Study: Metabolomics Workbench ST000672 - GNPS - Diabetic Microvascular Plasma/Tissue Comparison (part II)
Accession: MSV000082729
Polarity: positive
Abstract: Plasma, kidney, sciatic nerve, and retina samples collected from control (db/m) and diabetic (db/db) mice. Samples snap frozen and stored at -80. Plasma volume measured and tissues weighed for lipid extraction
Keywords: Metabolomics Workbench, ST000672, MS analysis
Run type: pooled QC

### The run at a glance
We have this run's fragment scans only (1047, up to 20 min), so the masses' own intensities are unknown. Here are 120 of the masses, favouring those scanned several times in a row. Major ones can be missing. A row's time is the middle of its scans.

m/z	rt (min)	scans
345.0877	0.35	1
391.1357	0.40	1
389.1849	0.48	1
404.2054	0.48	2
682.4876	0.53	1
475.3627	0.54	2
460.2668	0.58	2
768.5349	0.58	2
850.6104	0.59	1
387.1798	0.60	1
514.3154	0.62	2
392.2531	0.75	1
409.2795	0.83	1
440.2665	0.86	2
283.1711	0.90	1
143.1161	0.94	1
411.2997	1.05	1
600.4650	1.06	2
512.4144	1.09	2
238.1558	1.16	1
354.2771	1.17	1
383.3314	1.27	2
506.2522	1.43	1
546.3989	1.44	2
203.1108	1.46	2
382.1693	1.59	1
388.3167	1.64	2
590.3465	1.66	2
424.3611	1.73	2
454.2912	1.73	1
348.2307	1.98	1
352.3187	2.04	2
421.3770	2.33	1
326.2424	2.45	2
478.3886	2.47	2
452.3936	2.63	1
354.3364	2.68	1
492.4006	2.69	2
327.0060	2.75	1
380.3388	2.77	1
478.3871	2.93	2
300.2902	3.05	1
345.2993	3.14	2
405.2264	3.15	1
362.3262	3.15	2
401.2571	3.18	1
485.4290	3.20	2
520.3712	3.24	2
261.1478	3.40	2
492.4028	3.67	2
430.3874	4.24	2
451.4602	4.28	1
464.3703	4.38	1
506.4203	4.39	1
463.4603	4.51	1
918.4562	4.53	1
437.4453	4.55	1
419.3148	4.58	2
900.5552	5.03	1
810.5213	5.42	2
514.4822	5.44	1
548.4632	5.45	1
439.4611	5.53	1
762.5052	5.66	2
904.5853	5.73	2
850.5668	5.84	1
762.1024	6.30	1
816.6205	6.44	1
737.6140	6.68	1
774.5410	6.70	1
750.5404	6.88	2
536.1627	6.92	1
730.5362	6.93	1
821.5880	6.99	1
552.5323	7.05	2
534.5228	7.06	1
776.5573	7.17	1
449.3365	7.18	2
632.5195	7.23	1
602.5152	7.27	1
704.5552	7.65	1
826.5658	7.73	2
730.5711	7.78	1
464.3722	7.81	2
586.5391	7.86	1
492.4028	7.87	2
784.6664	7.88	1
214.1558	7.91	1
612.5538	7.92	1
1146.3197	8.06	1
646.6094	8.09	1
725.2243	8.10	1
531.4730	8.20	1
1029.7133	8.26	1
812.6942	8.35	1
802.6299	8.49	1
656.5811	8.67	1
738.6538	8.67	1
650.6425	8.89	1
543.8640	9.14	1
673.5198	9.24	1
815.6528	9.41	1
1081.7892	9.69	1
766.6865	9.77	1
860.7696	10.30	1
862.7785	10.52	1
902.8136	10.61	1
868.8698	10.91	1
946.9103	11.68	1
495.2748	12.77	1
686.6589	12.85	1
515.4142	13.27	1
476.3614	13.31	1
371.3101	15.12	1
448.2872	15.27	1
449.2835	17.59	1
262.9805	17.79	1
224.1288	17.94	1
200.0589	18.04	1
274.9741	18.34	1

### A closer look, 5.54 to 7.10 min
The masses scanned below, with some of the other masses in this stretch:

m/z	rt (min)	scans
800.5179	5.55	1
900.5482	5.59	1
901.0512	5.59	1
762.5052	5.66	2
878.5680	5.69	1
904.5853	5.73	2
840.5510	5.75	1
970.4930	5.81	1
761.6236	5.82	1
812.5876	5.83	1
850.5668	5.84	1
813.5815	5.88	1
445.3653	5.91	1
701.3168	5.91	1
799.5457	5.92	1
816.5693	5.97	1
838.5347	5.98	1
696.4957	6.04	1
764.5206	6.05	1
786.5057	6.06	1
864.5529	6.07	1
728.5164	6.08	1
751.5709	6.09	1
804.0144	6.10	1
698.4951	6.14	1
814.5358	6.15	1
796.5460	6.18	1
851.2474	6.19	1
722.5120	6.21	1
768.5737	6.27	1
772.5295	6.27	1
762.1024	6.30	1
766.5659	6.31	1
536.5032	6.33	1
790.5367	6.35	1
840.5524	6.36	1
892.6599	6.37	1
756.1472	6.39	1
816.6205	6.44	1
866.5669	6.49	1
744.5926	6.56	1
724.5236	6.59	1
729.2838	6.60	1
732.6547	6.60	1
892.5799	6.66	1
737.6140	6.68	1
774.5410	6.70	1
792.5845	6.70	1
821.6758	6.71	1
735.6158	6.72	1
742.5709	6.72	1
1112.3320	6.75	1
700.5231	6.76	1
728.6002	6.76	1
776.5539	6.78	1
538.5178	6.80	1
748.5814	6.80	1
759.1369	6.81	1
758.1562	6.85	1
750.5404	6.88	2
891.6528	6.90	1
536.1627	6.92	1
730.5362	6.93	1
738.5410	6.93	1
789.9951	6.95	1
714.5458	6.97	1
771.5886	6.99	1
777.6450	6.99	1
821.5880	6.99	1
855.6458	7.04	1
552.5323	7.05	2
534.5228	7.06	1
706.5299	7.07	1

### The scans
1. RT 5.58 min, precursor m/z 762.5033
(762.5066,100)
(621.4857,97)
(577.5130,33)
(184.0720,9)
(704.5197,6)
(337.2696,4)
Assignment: Losses from the precursor: C2H8NO4P to 621.4857. Ion formula probably C43H73NO8P+.

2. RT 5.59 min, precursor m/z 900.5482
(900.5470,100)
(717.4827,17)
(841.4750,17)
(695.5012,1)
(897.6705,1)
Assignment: Losses from the precursor: C3H9N to 841.4750. Likely the lipid PC 44:12 (C52H80NO8P, [M+Na]+). This ion alone may not settle the call.

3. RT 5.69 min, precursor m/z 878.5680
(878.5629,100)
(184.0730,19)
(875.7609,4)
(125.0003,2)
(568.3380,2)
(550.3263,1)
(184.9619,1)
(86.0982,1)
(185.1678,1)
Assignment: phosphatidylcholine; PC 44:12; C52H80NO8P; [M+H]+.

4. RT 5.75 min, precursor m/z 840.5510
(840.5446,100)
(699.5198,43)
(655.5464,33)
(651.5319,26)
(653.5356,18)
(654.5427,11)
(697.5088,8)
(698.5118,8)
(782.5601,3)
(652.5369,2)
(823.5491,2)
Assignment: Ion formula probably C47H80NNaO8P+. This ion alone may not settle the call.

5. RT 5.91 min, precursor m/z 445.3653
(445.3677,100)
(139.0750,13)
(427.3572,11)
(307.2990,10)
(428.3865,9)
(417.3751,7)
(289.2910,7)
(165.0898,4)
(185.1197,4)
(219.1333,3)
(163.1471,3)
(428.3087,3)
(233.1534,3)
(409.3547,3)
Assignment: Composition C29H49O3+; not identified further.
Candidates for C29H48O3 [M+H]+, with the chance of each:
  Messagenin, CC(=O)C1CCC2(CO)CCC3(C)C(CCC4C5(C)CCC(O)C(C)(C)C5CCC43C)C12: 0.16
  CC(C)CCCC(C)C1CCC2C3CCC4(O)CC5OC(=O)CC5CC4(C)C3CCC12C: 0.06
  none of these: 0.78

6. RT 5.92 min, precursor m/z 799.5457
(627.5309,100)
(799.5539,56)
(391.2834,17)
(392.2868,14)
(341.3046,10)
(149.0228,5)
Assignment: Likely formula C44H79O10P ([M+H]+, ion C44H80O10P+). Class: Glycerophospholipids.

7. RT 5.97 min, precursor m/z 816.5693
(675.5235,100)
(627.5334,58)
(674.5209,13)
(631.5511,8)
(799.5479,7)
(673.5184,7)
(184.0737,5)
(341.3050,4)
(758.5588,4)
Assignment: Elutes with scan 6, and together they fit one molecule, C44H79O10P, as [M+H]+ there and [M+NH4]+ here. [M+NH4]+ of PG 38:4, C44H79O10P (rule-based lipid annotation). Sum composition; the individual chains are not resolved.

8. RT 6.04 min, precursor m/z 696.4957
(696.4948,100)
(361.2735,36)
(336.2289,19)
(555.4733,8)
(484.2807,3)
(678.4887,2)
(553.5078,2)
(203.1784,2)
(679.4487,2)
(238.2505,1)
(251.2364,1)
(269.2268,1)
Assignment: Tentatively the lipid PE O-34:5 (C39H70NO7P, [M+H]+).

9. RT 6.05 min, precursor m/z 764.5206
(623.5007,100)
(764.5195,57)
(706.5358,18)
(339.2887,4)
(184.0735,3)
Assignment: Composition C43H75NO8P+; not identified further.

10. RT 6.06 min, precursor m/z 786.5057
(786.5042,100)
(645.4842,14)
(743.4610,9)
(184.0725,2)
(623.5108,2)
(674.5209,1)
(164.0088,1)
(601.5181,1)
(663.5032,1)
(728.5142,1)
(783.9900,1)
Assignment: Ion formula probably C43H74NNaO8P+. This ion alone may not settle the call.

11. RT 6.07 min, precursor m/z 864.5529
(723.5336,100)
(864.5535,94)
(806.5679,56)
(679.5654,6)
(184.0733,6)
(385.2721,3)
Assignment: Losses from the precursor: C2H8NO4P to 723.5336. Ion formula probably C51H79NO8P+.

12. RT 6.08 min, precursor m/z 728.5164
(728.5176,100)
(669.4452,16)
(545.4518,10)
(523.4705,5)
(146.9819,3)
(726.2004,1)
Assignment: Losses from the precursor: C3H9N to 669.4452. Likely formula C38H76NO8P ([M+Na]+, ion C38H76NNaO8P+). Class: Glycerophospholipids.

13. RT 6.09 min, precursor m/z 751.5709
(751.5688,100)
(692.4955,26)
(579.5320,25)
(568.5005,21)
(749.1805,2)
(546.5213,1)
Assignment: Likely the lipid SM 36:2;O2 (C41H81N2O6P, [M+Na]+).

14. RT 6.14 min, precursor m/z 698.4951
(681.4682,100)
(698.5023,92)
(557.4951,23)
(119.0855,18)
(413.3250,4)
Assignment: Losses from the precursor: NH3 to 681.4682. Ion formula probably C42H68NO7+.
Candidates for C42H64O7 [M+NH4]+, with the chance of each:
  CCCCCCCCCCCCCCCCCC(=O)OCC(O)C1OC(c2ccc(C)c(C)c2)OC2COC(c3ccc(C)c(C)c3)OC21: 0.14
  none of these: 0.86

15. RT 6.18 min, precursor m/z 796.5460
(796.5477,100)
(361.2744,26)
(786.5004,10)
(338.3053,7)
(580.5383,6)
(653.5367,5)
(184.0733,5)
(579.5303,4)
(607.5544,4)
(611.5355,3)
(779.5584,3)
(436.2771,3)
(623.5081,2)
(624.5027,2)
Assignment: Likely formula C44H78NO9P ([M+H]+, ion C44H79NO9P+). Class: Glycerophospholipids.

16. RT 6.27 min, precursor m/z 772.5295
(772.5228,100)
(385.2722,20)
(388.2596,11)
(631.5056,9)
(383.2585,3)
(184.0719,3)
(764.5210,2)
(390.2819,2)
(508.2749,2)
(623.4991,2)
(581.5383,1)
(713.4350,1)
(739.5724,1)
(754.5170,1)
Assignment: Composition C45H75NO7P+; not identified further. Class: Glycerophospholipids.

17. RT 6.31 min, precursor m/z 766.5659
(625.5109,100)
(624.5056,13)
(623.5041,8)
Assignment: Ion formula probably C44H81NO7P+. This scan alone may not settle the call.

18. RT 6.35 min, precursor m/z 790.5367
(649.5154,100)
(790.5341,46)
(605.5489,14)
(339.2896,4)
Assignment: phosphatidylethanolamine; PE 40:7; C45H76NO8P; [M+H]+.

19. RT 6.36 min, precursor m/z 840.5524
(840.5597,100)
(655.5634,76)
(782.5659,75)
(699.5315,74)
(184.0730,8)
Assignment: The ion is best explained as C49H79NO8P+.

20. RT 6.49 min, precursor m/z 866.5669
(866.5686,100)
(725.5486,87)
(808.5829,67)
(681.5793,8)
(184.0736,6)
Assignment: Losses from the precursor: C2H8NO4P to 725.5486. Composition C51H81NO8P+; not identified further.

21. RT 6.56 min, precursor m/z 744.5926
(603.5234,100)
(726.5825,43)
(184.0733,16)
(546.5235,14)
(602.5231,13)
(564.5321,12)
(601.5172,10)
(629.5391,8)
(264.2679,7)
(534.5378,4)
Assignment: Losses from the precursor: H2O to 726.5825, C6H12O6 to 564.5321. Likely formula C42H81NO9 ([M+H]+, ion C42H82NO9+). This scan alone may not settle the call.

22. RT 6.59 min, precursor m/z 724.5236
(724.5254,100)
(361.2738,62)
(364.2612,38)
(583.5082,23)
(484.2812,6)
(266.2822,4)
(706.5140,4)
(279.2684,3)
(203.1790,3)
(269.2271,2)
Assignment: Losses from the precursor: C2H8NO4P to 583.5082. Tentatively the lipid PE O-36:5 (C41H74NO7P, [M+H]+).

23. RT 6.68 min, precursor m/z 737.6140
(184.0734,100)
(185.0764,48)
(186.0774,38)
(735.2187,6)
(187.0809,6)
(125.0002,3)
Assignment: Tentatively the lipid PC O-32:0 (C40H82NO7P, [M+NH4]+).

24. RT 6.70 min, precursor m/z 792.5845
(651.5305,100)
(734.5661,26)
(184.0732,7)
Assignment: Ion formula probably C46H83NO7P+. This scan alone may not settle the call.

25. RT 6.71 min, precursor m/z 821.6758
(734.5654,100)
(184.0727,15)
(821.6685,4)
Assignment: Composition C45H94N2O8P+; not identified further.

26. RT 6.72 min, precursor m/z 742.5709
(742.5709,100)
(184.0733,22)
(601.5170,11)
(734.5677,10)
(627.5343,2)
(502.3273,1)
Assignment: Appears at about the same time as scan 23, and together they fit one molecule, C40H82NO7P, as [M+NH4]+ there and [M+Na]+ here. Going by this scan only: Lipid: PC O-34:3 (C42H80NO7P, [M+H]+). Only the total of carbons and double bonds is known.

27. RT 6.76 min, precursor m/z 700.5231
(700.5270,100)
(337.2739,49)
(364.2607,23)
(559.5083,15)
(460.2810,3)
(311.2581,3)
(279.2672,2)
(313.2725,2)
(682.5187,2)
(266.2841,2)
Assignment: Losses from the precursor: C2H8NO4P to 559.5083. Tentatively the lipid PE O-34:3 (C39H74NO7P, [M+H]+).

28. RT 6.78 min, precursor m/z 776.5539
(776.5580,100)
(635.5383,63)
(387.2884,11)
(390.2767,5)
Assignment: Losses from the precursor: C2H8NO4P to 635.5383. Composition C45H79NO7P+; not identified further.

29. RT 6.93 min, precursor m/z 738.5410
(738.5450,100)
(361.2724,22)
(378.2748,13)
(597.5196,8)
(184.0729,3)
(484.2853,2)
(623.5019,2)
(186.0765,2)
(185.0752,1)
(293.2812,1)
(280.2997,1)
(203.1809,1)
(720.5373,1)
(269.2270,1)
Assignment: Composition C42H77NO7P+; not identified further. Class: Glycerophospholipids.

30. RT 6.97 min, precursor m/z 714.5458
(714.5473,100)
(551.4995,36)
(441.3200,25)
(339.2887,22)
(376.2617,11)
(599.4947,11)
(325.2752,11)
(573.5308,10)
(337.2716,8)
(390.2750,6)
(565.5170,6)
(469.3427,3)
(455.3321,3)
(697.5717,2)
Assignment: Losses from the precursor: C2H8NO4P to 573.5308. Likely formula C40H76NO7P ([M+H]+, ion C40H77NO7P+). This scan alone may not settle the call.

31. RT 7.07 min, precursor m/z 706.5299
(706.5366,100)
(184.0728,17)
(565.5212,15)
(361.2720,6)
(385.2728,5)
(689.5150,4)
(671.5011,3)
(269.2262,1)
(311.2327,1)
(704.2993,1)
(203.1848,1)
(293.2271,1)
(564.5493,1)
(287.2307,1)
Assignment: Ion formula probably C38H77NO8P+. This scan alone may not settle the call.

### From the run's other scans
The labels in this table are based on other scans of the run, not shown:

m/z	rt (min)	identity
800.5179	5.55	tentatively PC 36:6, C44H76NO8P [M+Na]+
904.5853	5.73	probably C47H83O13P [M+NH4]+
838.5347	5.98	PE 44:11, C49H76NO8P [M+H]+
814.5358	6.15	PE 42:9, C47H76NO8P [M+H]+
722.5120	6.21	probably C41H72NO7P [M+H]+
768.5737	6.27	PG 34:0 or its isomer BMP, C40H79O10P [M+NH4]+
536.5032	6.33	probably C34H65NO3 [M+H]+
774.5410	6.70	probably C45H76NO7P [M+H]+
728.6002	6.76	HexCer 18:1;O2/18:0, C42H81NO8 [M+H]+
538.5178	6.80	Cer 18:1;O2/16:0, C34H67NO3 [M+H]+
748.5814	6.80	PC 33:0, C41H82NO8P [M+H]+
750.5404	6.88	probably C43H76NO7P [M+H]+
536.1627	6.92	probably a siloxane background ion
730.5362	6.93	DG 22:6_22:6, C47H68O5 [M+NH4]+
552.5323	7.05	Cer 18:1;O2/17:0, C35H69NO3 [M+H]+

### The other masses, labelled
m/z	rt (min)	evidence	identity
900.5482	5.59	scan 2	likely PC 44:12, C52H80NO8P [M+Na]+
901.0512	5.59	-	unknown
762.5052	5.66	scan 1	tentatively C43H73NO8P+
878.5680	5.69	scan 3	PC 44:12, C52H80NO8P [M+H]+
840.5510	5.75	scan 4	tentatively C47H80NNaO8P+
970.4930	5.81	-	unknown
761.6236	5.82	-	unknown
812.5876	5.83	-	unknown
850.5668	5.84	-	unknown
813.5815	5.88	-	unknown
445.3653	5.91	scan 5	C29H49O3+
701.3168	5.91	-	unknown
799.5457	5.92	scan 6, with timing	probably [M+H]+ of the molecule that gives 816.5693 (PG 38:4 or its isomer BMP)
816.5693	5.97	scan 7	PG 38:4 or its isomer BMP, C44H79O10P [M+NH4]+
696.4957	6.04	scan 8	tentatively PE O-34:5, C39H70NO7P [M+H]+
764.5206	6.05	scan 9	probably C43H75NO8P+
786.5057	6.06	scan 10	tentatively C43H74NNaO8P+
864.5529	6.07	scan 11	tentatively C51H79NO8P+
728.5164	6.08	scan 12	probably C38H76NO8P [M+Na]+
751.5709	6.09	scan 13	likely SM 36:2;O2, C41H81N2O6P [M+Na]+
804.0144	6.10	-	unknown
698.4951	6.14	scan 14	tentatively C42H68NO7+
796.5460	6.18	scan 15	probably C44H78NO9P [M+H]+
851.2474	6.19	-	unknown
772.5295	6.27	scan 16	C45H75NO7P+
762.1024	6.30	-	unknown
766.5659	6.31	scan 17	tentatively C44H81NO7P+
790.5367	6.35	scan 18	PE 40:7, C45H76NO8P [M+H]+
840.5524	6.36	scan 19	C49H79NO8P+
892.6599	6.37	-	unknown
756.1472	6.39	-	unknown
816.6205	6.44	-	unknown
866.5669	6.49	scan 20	probably C51H81NO8P+
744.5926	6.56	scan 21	probably C42H81NO9 [M+H]+
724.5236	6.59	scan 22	tentatively PE O-36:5, C41H74NO7P [M+H]+
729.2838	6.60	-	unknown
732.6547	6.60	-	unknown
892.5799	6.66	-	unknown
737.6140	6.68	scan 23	tentatively PC O-32:0, C40H82NO7P [M+NH4]+
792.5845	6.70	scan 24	tentatively C46H83NO7P+
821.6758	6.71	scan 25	C45H94N2O8P+
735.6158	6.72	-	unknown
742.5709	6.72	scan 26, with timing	PC O-34:3, C42H80NO7P [M+H]+, though it may just be [M+Na]+ of the molecule that gives 737.6140 (tentatively PC O-32:0)
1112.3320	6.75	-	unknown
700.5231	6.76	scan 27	tentatively PE O-34:3, C39H74NO7P [M+H]+
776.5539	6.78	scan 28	probably C45H79NO7P+
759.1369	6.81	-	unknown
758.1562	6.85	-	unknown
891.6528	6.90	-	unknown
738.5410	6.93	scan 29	C42H77NO7P+
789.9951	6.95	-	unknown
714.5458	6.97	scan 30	probably C40H76NO7P [M+H]+
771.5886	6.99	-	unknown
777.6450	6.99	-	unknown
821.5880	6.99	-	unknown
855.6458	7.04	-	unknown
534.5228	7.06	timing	probably [M+H-H2O]+ of the molecule that gives 552.5323 (Cer 18:1;O2/17:0)
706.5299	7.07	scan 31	tentatively C38H77NO8P+

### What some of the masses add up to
- At 5.97 min, 2 masses probably come from one molecule, PG 38:4 or its isomer BMP (C44H79O10P): 816.5693 [M+NH4]+ and 799.5457 [M+H]+.
- At 7.05 min, 2 masses probably come from one molecule, Cer 18:1;O2/17:0 (C35H69NO3): 552.5323 [M+H]+ and 534.5228 [M+H-H2O]+.